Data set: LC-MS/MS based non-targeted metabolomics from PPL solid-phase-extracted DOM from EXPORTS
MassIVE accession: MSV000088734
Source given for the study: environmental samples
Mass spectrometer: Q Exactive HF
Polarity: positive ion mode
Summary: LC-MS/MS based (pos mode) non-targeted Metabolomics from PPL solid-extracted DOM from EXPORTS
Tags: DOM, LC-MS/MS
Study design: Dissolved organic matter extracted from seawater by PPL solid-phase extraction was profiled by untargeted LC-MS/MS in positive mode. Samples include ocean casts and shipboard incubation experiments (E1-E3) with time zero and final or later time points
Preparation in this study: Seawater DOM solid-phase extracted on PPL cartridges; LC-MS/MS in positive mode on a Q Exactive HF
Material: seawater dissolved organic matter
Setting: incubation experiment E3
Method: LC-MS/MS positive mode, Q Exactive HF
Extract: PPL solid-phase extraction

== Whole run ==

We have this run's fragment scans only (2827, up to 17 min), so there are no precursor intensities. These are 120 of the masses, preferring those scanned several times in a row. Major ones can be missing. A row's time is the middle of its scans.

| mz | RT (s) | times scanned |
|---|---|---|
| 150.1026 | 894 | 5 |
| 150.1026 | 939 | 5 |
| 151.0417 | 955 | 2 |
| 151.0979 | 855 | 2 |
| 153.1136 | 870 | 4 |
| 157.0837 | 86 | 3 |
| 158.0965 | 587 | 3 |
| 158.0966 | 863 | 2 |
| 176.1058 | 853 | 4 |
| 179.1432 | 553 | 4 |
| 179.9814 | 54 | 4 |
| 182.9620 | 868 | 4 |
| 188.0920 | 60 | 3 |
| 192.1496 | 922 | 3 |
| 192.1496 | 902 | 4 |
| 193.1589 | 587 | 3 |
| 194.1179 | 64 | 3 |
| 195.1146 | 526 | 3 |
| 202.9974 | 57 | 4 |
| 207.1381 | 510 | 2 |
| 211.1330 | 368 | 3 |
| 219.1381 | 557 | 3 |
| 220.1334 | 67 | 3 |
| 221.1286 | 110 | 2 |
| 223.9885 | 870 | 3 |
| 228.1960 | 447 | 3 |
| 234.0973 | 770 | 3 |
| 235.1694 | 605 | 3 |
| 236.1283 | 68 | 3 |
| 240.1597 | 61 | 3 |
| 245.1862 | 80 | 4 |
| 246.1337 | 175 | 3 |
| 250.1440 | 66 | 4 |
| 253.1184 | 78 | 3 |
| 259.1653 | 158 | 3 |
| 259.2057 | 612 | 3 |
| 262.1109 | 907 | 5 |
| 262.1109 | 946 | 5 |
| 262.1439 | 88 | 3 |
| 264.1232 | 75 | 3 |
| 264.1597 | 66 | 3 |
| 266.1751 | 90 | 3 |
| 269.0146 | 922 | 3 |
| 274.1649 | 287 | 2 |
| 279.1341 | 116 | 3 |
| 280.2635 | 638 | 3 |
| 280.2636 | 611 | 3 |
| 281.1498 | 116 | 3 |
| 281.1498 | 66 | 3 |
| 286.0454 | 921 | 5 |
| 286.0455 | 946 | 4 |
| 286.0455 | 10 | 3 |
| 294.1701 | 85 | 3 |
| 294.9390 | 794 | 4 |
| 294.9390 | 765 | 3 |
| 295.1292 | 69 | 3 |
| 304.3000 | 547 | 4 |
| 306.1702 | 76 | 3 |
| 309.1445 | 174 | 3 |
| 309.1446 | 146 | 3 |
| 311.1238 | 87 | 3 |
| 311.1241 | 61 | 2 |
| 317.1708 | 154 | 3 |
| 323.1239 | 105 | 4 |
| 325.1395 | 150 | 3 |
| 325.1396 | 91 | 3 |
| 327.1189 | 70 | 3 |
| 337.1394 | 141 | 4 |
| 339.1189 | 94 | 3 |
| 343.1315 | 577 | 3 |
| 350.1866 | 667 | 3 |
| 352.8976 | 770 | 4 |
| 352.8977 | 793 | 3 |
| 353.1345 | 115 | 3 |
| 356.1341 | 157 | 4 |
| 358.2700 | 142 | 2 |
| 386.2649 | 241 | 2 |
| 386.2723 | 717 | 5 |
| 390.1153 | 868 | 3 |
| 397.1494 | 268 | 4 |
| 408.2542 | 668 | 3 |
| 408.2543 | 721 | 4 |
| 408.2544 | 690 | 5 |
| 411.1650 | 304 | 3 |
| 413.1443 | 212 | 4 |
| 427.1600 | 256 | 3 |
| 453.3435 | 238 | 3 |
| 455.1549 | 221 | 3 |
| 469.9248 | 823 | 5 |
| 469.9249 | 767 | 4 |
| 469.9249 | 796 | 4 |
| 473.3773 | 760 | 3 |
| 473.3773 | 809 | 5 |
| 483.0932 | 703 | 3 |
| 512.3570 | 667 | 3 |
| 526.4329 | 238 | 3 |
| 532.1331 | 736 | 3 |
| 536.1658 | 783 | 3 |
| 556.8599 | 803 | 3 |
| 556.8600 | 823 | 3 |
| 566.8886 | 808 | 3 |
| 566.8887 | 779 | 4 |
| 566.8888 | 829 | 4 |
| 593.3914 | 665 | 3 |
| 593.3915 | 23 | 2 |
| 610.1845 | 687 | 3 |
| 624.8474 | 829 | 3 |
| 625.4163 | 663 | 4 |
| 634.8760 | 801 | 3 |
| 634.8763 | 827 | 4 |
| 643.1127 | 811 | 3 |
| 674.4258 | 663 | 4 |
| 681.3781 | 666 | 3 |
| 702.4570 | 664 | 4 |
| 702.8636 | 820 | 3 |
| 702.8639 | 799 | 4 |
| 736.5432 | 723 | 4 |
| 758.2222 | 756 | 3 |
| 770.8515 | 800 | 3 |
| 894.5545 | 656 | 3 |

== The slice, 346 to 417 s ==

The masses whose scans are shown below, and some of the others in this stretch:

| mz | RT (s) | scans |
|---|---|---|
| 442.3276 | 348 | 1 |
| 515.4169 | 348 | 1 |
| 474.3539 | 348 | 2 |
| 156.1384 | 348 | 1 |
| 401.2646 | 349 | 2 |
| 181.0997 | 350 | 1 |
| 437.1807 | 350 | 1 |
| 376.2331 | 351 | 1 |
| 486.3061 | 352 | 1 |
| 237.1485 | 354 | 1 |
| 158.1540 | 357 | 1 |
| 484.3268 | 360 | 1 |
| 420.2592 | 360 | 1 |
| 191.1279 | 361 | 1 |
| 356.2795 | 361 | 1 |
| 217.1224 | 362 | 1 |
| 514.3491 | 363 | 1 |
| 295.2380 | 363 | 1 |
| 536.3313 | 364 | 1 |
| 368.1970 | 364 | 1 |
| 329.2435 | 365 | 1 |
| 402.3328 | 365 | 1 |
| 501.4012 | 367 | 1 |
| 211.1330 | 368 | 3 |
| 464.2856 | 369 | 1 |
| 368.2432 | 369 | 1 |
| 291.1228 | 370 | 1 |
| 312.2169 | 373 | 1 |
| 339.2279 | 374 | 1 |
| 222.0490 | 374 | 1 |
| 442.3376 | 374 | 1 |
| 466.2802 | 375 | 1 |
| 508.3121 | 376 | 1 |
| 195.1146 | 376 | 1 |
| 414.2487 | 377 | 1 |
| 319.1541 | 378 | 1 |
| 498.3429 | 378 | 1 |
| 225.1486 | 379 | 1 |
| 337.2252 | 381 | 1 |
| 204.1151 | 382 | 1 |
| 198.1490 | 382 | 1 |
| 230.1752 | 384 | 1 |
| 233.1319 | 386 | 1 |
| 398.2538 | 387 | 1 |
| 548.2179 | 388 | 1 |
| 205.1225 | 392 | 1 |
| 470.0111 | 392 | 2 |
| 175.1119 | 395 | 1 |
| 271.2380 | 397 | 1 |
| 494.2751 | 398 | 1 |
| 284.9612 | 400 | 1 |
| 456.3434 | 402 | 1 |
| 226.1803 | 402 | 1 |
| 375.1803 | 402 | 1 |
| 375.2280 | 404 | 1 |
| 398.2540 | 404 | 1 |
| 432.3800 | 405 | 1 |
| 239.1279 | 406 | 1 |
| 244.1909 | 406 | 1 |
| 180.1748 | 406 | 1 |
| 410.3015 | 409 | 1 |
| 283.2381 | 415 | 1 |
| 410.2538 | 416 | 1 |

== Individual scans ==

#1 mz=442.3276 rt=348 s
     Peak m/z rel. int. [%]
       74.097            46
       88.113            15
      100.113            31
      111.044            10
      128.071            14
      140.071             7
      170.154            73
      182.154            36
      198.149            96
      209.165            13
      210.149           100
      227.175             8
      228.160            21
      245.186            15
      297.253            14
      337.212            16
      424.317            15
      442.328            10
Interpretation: Composition C23H44N3O5+; not identified further. Confidence 0.98.
Peaks: 74.097 C4H12N+ | 88.113 C5H14N+ | 100.113 C6H14N+ | 111.044 C6H7O2+ | 128.071 C6H10NO2+ | 140.071 C7H10NO2+ | 170.154 C10H20NO+ | 182.154 C11H20NO+ | 198.149 C11H20NO2+ | 209.165 C12H21N2O+ | 210.149 C12H20NO2+ | 227.175 C12H23N2O2+ | 228.160 C12H22NO3+ | 245.186 C12H25N2O3+ | 424.317 C23H42N3O4+ loss of H2O | 442.328 C23H44N3O5+ (precursor)

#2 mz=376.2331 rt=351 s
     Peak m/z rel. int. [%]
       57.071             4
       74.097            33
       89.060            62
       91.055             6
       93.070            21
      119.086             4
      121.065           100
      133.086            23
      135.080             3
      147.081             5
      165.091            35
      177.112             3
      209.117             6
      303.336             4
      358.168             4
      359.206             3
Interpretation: Composition C18H34NO7+; not identified further. Confidence 1.00. Class: Phenol ethers.
Peaks: 89.060 C4H9O2+ | 91.055 C7H7+ | 93.070 C7H9+ | 121.065 C8H9O+ | 133.086 C6H13O3+ | 147.081 C10H11O+ | 165.091 C10H13O2+

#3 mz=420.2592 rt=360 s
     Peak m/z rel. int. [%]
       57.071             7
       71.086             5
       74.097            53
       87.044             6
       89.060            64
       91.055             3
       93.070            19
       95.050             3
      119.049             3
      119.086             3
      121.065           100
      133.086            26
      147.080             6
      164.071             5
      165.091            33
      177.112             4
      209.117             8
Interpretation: Composition C20H38NO8+; not identified further. Confidence 0.99. Class: Phenol ethers.
Peaks: 57.071 C4H9+ | 71.086 C5H11+ | 87.044 C4H7O2+ | 89.060 C4H9O2+ | 93.070 C7H9+ | 121.065 C8H9O+ | 133.086 C6H13O3+ | 147.080 C10H11O+ | 164.071 C9H10NO2+ | 165.091 C10H13O2+ | 177.112 C8H17O4+

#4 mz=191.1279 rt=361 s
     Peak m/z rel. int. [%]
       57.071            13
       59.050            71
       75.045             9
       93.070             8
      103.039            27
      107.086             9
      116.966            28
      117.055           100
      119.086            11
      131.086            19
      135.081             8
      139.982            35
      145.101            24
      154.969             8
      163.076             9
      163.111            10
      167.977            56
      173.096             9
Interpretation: Likely formula C9H18O4 ([M+H]+, ion C9H19O4+). Confidence 0.91.
Peaks: 57.071 C4H9+ | 59.050 C3H7O+ | 75.045 C3H7O2+ | 93.070 C7H9+ | 103.039 C4H7O3+ loss of C5H12O | 107.086 C8H11+ | 117.055 C5H9O3+ loss of C4H10O | 119.086 C9H11+

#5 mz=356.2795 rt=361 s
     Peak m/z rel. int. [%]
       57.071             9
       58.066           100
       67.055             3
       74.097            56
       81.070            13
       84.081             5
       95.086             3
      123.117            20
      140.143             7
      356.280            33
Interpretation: Likely formula C20H37NO4 ([M+H]+, ion C20H38NO4+). Confidence 0.97. Class: Fatty Acyls.
Peaks: 57.071 C4H9+ | 58.066 C3H8N+ | 74.097 C4H12N+ | 81.070 C6H9+ | 84.081 C5H10N+ | 123.117 C9H15+ | 140.143 C9H18N+ | 356.280 C20H38NO4+ (precursor)
Structure candidates for C20H37NO4 [M+H]+, most likely first: COC(=O)CCCCCCCCC(=O)OC1CC(C)(C)NC(C)(C)C1 (in silico), p=11% | CCC(C)(CC(C)(C)C(=O)OC)C(=O)OC1CC(C)(C)NC(C)(C)C1, p=3% | none of these, p=86%

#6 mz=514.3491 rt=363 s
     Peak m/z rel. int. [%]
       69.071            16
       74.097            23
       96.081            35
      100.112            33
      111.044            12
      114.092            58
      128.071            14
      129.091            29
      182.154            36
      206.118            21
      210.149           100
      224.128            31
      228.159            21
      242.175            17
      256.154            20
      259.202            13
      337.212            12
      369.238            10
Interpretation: Likely formula C26H47N3O7 ([M+H]+, ion C26H48N3O7+). Confidence 0.99.
Peaks: 69.071 C5H9+ | 74.097 C4H12N+ | 96.081 C6H10N+ | 100.112 C6H14N+ | 111.044 C6H7O2+ | 114.092 C6H12NO+ | 128.071 C6H10NO2+ | 129.091 C7H13O2+ | 182.154 C11H20NO+ | 206.118 C12H16NO2+ | 210.149 C12H20NO2+ | 224.128 C12H18NO3+ | 228.159 C12H22NO3+ | 242.175 C13H24NO3+ | 256.154 C13H22NO4+ | 259.202 C13H27N2O3+
Structure candidates for C26H47N3O7 [M+H]+, most likely first: COC(=O)CCCCCNC(=O)CCCCCNC(=O)CCCCCNC(=O)CCCCC(=O)OC, p=46% | none of these, p=54%

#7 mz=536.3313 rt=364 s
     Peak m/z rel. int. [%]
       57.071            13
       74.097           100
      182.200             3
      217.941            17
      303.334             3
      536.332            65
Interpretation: Appears at about the same time as scan 6, and together they fit one molecule, C26H47N3O7, as [M+H]+ there and [M+Na]+ here. [M+Na]+ of C26H47N3O7; a weak lead is COC(=O)CCCCCNC(=O)CCCCCNC(=O)CCCCCNC(=O)CCCCC(=O)OC or something close to it. Confidence 0.51. Class: Fatty Acyls. Another ion of the same compound would help confirm this.
Peaks: 57.071 C4H9+ | 74.097 C4H12N+ | 536.332 C26H47N3NaO7+ (precursor)

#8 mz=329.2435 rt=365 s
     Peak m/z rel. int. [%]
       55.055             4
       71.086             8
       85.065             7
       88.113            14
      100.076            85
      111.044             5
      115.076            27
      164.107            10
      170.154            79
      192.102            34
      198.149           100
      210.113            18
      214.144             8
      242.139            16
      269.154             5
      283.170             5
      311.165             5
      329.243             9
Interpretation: Likely formula C17H32N2O4 ([M+H]+, ion C17H33N2O4+). Confidence 0.95.
Peaks: 55.055 C4H7+ | 71.086 C5H11+ | 85.065 C5H9O+ | 88.113 C5H14N+ | 100.076 C5H10NO+ | 111.044 C6H7O2+ | 115.076 C6H11O2+ | 164.107 C10H14NO+ | 170.154 C10H20NO+ | 198.149 C11H20NO2+ | 214.144 C11H20NO3+ | 242.139 C12H20NO4+ loss of C5H13N | 329.243 C17H33N2O4+ (precursor)

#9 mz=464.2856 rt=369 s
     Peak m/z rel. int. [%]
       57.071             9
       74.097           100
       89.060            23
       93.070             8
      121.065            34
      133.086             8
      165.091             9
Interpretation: Composition C22H42NO9+; not identified further. Confidence 0.92. Class: Phenol ethers.
Peaks: 57.071 C4H9+ | 89.060 C4H9O2+ | 93.070 C7H9+ | 121.065 C8H9O+ | 133.086 C6H13O3+ | 165.091 C10H13O2+

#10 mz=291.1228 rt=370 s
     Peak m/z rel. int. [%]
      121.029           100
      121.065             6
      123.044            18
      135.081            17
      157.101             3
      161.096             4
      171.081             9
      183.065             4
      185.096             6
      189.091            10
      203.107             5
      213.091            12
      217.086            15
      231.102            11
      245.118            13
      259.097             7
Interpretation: Likely formula C16H18O5 ([M+H]+, ion C16H19O5+). Confidence 0.86.
Peaks: 121.029 C7H5O2+ | 121.065 C8H9O+ | 123.044 C7H7O2+ | 135.081 C9H11O+ | 161.096 C11H13O+ | 171.081 C12H11O+ | 183.065 C9H11O4+ | 185.096 C13H13O+ | 189.091 C12H13O2+ | 203.107 C13H15O2+ loss of C3H4O3 | 213.091 C14H13O2+ loss of C2H6O3 | 217.086 C13H13O3+ loss of C3H6O2 | 231.102 C14H15O3+ loss of C2H4O2 | 245.118 C15H17O3+ loss of CH2O2 | 259.097 C15H15O4+ loss of CH4O

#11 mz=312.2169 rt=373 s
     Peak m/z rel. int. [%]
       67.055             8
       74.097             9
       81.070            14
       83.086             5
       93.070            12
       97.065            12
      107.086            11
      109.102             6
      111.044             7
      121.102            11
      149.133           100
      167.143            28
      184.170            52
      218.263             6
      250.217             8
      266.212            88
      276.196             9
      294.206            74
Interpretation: Composition C17H30NO4+; not identified further. Confidence 1.00.
Peaks: 67.055 C5H7+ | 74.097 C4H12N+ | 81.070 C6H9+ | 83.086 C6H11+ | 93.070 C7H9+ | 97.065 C6H9O+ | 107.086 C8H11+ | 109.102 C8H13+ | 111.044 C6H7O2+ | 121.102 C9H13+ | 149.133 C11H17+ | 167.143 C11H19O+ | 184.170 C11H22NO+ | 250.217 C16H28NO+ loss of CH2O3 | 266.212 C16H28NO2+ loss of CH2O2 | 276.196 C17H26NO2+ loss of 2 H2O | 294.206 C17H28NO3+ loss of H2O

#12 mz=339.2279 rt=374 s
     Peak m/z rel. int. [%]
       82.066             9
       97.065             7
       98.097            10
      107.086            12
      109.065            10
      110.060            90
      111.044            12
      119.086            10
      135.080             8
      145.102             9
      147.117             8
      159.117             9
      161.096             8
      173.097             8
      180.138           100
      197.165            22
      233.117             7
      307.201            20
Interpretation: Likely formula C18H30N2O4 ([M+H]+, ion C18H31N2O4+). Confidence 0.83.
Peaks: 82.066 C5H8N+ | 97.065 C6H9O+ | 98.097 C6H12N+ | 107.086 C8H11+ | 109.065 C7H9O+ | 110.060 C6H8NO+ | 111.044 C6H7O2+ | 119.086 C9H11+ | 135.080 C9H11O+ | 145.102 C11H13+ | 147.117 C11H15+ | 159.117 C12H15+ | 161.096 C11H13O+ | 173.097 C12H13O+ | 180.138 C11H18NO+ | 197.165 C11H21N2O+

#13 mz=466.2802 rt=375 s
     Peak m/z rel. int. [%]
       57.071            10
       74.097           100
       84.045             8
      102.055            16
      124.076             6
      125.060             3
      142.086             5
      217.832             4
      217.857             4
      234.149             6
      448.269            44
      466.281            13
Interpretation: Best ion formula, uncertain: C25H40NO7+. Confidence 0.67.
Peaks: 57.071 C4H9+ | 74.097 C4H12N+ | 84.045 C4H6NO+ | 102.055 C4H8NO2+ | 124.076 C7H10NO+ | 142.086 C7H12NO2+ | 448.269 C25H38NO6+ loss of H2O | 466.281 C25H40NO7+ (precursor)

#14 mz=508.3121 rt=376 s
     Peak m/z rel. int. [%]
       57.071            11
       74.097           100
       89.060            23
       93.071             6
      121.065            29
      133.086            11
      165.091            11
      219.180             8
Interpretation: Composition C24H46NO10+; not identified further. Confidence 0.94. Class: Phenol ethers.
Peaks: 57.071 C4H9+ | 89.060 C4H9O2+ | 93.071 C7H9+ | 121.065 C8H9O+ | 133.086 C6H13O3+ | 165.091 C10H13O2+

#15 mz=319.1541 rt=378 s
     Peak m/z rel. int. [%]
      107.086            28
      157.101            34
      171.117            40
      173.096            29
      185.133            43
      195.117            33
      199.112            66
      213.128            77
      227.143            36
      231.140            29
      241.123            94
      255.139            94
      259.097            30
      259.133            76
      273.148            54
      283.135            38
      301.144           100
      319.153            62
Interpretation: Composition C18H23O5+; not identified further. Confidence 1.00.
Peaks: 107.086 C8H11+ | 157.101 C12H13+ | 171.117 C13H15+ | 173.096 C12H13O+ | 185.133 C14H17+ | 195.117 C15H15+ | 199.112 C14H15O+ | 213.128 C15H17O+ | 227.143 C16H19O+ loss of C2H4O4 | 241.123 C16H17O2+ loss of C2H6O3 | 255.139 C17H19O2+ loss of CH2O2 + H2O | 259.097 C15H15O4+ loss of C3H8O | 259.133 C16H19O3+ loss of C2H4O2 | 273.148 C17H21O3+ loss of CH2O2 | 301.144 C18H21O4+ loss of H2O | 319.153 C18H23O5+ (precursor)

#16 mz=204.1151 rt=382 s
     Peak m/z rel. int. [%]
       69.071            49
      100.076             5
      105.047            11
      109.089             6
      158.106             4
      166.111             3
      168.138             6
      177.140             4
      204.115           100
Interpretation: Best ion formula, uncertain: C10H19ClNO+. May be an in-source fragment. Confidence 0.81.
Peaks: 69.071 C5H9+ | 100.076 C5H10NO+ | 105.047 C5H10Cl+ loss of C5H9NO | 168.138 C10H18NO+ loss of HCl | 204.115 C10H19ClNO+ (precursor)

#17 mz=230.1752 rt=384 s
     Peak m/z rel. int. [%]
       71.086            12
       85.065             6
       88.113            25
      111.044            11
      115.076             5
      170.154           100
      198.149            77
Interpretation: Likely formula C12H23NO3 ([M+H]+, ion C12H24NO3+). Confidence 1.00. Class: Fatty Acyls.
Peaks: 71.086 C5H11+ | 85.065 C5H9O+ | 88.113 C5H14N+ | 111.044 C6H7O2+ | 115.076 C6H11O2+ | 170.154 C10H20NO+ loss of C2H4O2 | 198.149 C11H20NO2+ loss of CH4O

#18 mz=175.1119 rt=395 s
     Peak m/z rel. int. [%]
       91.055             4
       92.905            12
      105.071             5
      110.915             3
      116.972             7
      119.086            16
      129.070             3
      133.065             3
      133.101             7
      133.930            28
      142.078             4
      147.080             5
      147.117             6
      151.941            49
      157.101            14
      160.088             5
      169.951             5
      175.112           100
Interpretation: Composition C12H15O+; not identified further.

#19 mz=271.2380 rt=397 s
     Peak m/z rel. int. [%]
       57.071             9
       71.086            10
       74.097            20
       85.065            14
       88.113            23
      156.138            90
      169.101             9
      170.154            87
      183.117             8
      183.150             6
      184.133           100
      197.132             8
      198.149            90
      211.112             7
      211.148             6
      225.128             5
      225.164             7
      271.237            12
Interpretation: Likely formula C15H30N2O2 ([M+H]+, ion C15H31N2O2+). Confidence 0.99.
Peaks: 57.071 C4H9+ | 71.086 C5H11+ | 74.097 C4H12N+ | 85.065 C5H9O+ | 88.113 C5H14N+ | 156.138 C9H18NO+ | 170.154 C10H20NO+ | 183.150 C10H19N2O+ loss of C5H12O | 184.133 C10H18NO2+ loss of C5H13N | 198.149 C11H20NO2+ loss of C4H11N | 271.237 C15H31N2O2+ (precursor)
Structure candidates for C15H30N2O2 [M+H]+, most likely first: CCCCCNC(=O)CCCCC(=O)NCCCC (in silico), p=15% | none of these, p=85%

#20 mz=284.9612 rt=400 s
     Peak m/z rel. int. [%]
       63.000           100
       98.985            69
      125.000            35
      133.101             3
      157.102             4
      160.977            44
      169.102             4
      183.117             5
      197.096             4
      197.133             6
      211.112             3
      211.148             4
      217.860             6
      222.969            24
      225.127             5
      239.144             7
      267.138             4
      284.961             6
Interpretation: [M+H]+ of C6H12Cl3O4P; best candidate, uncertain: Tris(2-chloroethyl) phosphate, O=P(OCCCl)(OCCCl)OCCCl. Confidence 0.70.
Structure candidates for C6H12Cl3O4P [M+H]+, most likely first: Tris(2-chloroethyl) phosphate, O=P(OCCCl)(OCCCl)OCCCl, p=70% | none of these, p=30%

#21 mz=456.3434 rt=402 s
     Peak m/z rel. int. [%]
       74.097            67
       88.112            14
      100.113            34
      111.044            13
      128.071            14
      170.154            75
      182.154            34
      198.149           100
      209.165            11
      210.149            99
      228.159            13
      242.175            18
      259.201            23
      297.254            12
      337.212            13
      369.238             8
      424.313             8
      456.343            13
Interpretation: Likely formula C24H45N3O5 ([M+H]+, ion C24H46N3O5+). Confidence 0.96.
Peaks: 74.097 C4H12N+ | 88.112 C5H14N+ | 100.113 C6H14N+ | 111.044 C6H7O2+ | 128.071 C6H10NO2+ | 170.154 C10H20NO+ | 182.154 C11H20NO+ | 198.149 C11H20NO2+ | 209.165 C12H21N2O+ | 210.149 C12H20NO2+ | 228.159 C12H22NO3+ | 242.175 C13H24NO3+ | 297.254 C17H33N2O2+ | 456.343 C24H46N3O5+ (precursor)

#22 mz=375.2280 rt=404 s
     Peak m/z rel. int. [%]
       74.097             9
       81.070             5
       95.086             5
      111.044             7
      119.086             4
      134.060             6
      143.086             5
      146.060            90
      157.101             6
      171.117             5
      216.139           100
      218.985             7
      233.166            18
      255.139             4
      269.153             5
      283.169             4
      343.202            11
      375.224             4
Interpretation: Likely formula C21H30N2O4 ([M+H]+, ion C21H31N2O4+). Confidence 0.72.
Peaks: 74.097 C4H12N+ | 81.070 C6H9+ | 95.086 C7H11+ | 111.044 C6H7O2+ | 119.086 C9H11+ | 134.060 C8H8NO+ | 143.086 C11H11+ | 146.060 C9H8NO+ | 157.101 C12H13+ | 171.117 C13H15+ | 216.139 C14H18NO+ | 233.166 C14H21N2O+ | 255.139 C17H19O2+ | 343.202 C20H27N2O3+ loss of CH4O

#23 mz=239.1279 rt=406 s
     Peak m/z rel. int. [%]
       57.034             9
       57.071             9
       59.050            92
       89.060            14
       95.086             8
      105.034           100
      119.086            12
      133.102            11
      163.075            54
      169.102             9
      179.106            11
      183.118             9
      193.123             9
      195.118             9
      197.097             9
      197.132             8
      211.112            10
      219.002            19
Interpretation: Likely formula C13H18O4 ([M+H]+, ion C13H19O4+). Confidence 0.89.
Peaks: 57.034 C3H5O+ | 57.071 C4H9+ | 59.050 C3H7O+ | 89.060 C4H9O2+ | 95.086 C7H11+ | 105.034 C7H5O+ | 119.086 C9H11+ | 133.102 C10H13+ | 163.075 C10H11O2+ loss of C3H8O2 | 193.123 C12H17O2+ loss of CH2O2
Structure candidates for C13H18O4 [M+H]+, most likely first: 2-[2-(2-methoxyethoxy)ethoxy]-1-phenylethanone, COCCOCCOCC(=O)c1ccccc1, p=14% | 1-(2-hydroxypropoxy)propan-2-yl benzoate, CC(O)COCC(C)OC(=O)c1ccccc1, p=9% | none of these, p=77%

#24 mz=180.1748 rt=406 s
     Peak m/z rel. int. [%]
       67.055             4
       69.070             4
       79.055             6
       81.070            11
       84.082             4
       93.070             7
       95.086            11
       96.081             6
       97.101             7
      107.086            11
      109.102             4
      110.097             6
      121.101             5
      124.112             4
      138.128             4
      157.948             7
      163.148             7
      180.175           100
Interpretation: Composition C12H22N+; not identified further. Confidence 1.00.
Peaks: 67.055 C5H7+ | 69.070 C5H9+ | 79.055 C6H7+ | 81.070 C6H9+ loss of C6H13N | 84.082 C5H10N+ loss of C7H12 | 93.070 C7H9+ loss of C5H13N | 95.086 C7H11+ loss of C5H11N | 96.081 C6H10N+ loss of C6H12 | 97.101 C7H13+ loss of C5H9N | 107.086 C8H11+ loss of C4H11N | 109.102 C8H13+ loss of C4H9N | 110.097 C7H12N+ loss of C5H10 | 121.101 C9H13+ loss of C3H9N | 124.112 C8H14N+ loss of C4H8 | 138.128 C9H16N+ loss of C3H6 | 163.148 C12H19+ loss of NH3 | 180.175 C12H22N+ (precursor)

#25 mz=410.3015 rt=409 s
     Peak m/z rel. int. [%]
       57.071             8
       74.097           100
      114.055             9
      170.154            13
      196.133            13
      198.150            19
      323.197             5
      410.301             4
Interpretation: Best ion formula, uncertain: C22H40N3O4+. Confidence 0.78.
Peaks: 57.071 C4H9+ | 74.097 C4H12N+ | 114.055 C5H8NO2+ | 170.154 C10H20NO+ | 196.133 C11H18NO2+ | 198.150 C11H20NO2+ | 410.301 C22H40N3O4+ (precursor)

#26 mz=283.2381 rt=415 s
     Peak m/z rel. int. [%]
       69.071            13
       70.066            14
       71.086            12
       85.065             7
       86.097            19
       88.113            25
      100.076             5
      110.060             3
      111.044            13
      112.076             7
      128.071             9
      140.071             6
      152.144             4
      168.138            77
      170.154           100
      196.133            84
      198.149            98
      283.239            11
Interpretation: Likely formula C16H30N2O2 ([M+H]+, ion C16H31N2O2+). Confidence 0.92.
Peaks: 69.071 C5H9+ | 70.066 C4H8N+ | 71.086 C5H11+ | 85.065 C5H9O+ | 86.097 C5H12N+ | 88.113 C5H14N+ | 100.076 C5H10NO+ | 111.044 C6H7O2+ | 112.076 C6H10NO+ | 128.071 C6H10NO2+ | 140.071 C7H10NO2+ | 152.144 C10H18N+ | 168.138 C10H18NO+ | 170.154 C10H20NO+ | 196.133 C11H18NO2+ loss of C5H13N | 198.149 C11H20NO2+ loss of C5H11N | 283.239 C16H31N2O2+ (precursor)

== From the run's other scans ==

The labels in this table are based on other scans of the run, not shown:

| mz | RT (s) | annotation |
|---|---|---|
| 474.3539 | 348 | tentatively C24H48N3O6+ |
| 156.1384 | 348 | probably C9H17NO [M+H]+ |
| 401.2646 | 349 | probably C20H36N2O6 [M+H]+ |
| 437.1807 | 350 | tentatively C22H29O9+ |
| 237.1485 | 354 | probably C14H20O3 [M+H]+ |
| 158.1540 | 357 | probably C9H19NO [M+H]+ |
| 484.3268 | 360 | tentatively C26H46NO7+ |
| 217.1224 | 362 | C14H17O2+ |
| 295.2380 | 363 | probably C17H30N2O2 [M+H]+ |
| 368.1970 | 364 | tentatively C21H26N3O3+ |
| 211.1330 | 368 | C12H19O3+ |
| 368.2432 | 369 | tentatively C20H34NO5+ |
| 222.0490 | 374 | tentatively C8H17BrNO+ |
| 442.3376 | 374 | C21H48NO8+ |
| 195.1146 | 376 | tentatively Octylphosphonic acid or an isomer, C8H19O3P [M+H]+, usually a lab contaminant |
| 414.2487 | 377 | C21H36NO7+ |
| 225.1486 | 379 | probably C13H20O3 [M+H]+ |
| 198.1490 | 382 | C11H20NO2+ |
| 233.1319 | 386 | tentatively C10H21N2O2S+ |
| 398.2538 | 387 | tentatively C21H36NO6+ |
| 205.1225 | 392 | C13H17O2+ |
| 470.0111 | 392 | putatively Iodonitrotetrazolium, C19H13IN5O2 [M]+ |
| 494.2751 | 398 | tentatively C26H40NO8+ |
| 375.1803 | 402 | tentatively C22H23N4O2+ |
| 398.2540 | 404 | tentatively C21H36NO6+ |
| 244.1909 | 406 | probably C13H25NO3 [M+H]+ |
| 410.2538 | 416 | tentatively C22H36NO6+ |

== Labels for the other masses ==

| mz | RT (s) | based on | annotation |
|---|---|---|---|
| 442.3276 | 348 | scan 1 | C23H44N3O5+ |
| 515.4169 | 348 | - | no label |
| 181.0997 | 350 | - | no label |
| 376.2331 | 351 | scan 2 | C18H34NO7+ |
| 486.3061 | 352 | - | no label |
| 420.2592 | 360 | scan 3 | C20H38NO8+ |
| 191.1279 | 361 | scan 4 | probably C9H18O4 [M+H]+ |
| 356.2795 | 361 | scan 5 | probably C20H37NO4 [M+H]+ |
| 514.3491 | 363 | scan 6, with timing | probably [M+H]+ of the molecule that gives 536.3313 (C26H47N3O7), usually a lab contaminant |
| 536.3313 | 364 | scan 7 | tentatively COC(=O)CCCCCNC(=O)CCCCCNC(=O)CCCCCNC(=O)CCCCC(=O)OC or an isomer, C26H47N3O7 [M+Na]+, usually a lab contaminant |
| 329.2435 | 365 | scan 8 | probably C17H32N2O4 [M+H]+ |
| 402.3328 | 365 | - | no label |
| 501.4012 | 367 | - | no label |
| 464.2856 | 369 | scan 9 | C22H42NO9+ |
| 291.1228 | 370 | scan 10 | probably C16H18O5 [M+H]+ |
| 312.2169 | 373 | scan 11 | C17H30NO4+ |
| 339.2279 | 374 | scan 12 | probably C18H30N2O4 [M+H]+ |
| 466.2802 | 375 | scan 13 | tentatively C25H40NO7+ |
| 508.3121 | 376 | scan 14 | C24H46NO10+ |
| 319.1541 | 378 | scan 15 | C18H23O5+ |
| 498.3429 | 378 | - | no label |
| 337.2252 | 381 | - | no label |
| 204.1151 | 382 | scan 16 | tentatively C10H19ClNO+ |
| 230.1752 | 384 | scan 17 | probably C12H23NO3 [M+H]+ |
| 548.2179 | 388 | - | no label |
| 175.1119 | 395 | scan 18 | probably C12H15O+ |
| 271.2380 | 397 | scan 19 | probably C15H30N2O2 [M+H]+ |
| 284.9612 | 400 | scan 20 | tentatively Tris(2-chloroethyl) phosphate, C6H12Cl3O4P [M+H]+, usually a lab contaminant |
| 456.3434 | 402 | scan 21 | probably C24H45N3O5 [M+H]+ |
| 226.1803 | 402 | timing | probably [M+H-H2O]+ of the molecule that gives 244.1909 (C13H25NO3) |
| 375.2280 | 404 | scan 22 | probably C21H30N2O4 [M+H]+ |
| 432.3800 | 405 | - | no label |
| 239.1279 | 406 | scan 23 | probably C13H18O4 [M+H]+ |
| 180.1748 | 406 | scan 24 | C12H22N+ |
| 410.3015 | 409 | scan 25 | tentatively C22H40N3O4+ |
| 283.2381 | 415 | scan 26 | probably C16H30N2O2 [M+H]+ |

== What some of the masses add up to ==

- At 364 s, 2 masses probably come from one molecule, tentatively COC(=O)CCCCCNC(=O)CCCCCNC(=O)CCCCCNC(=O)CCCCC(=O)OC or an isomer (C26H47N3O7), usually a lab contaminant: 536.3313 [M+Na]+ and 514.3491 [M+H]+.
- At 406 s, 2 masses probably come from one molecule, C13H25NO3: 244.1909 [M+H]+ and 226.1803 [M+H-H2O]+.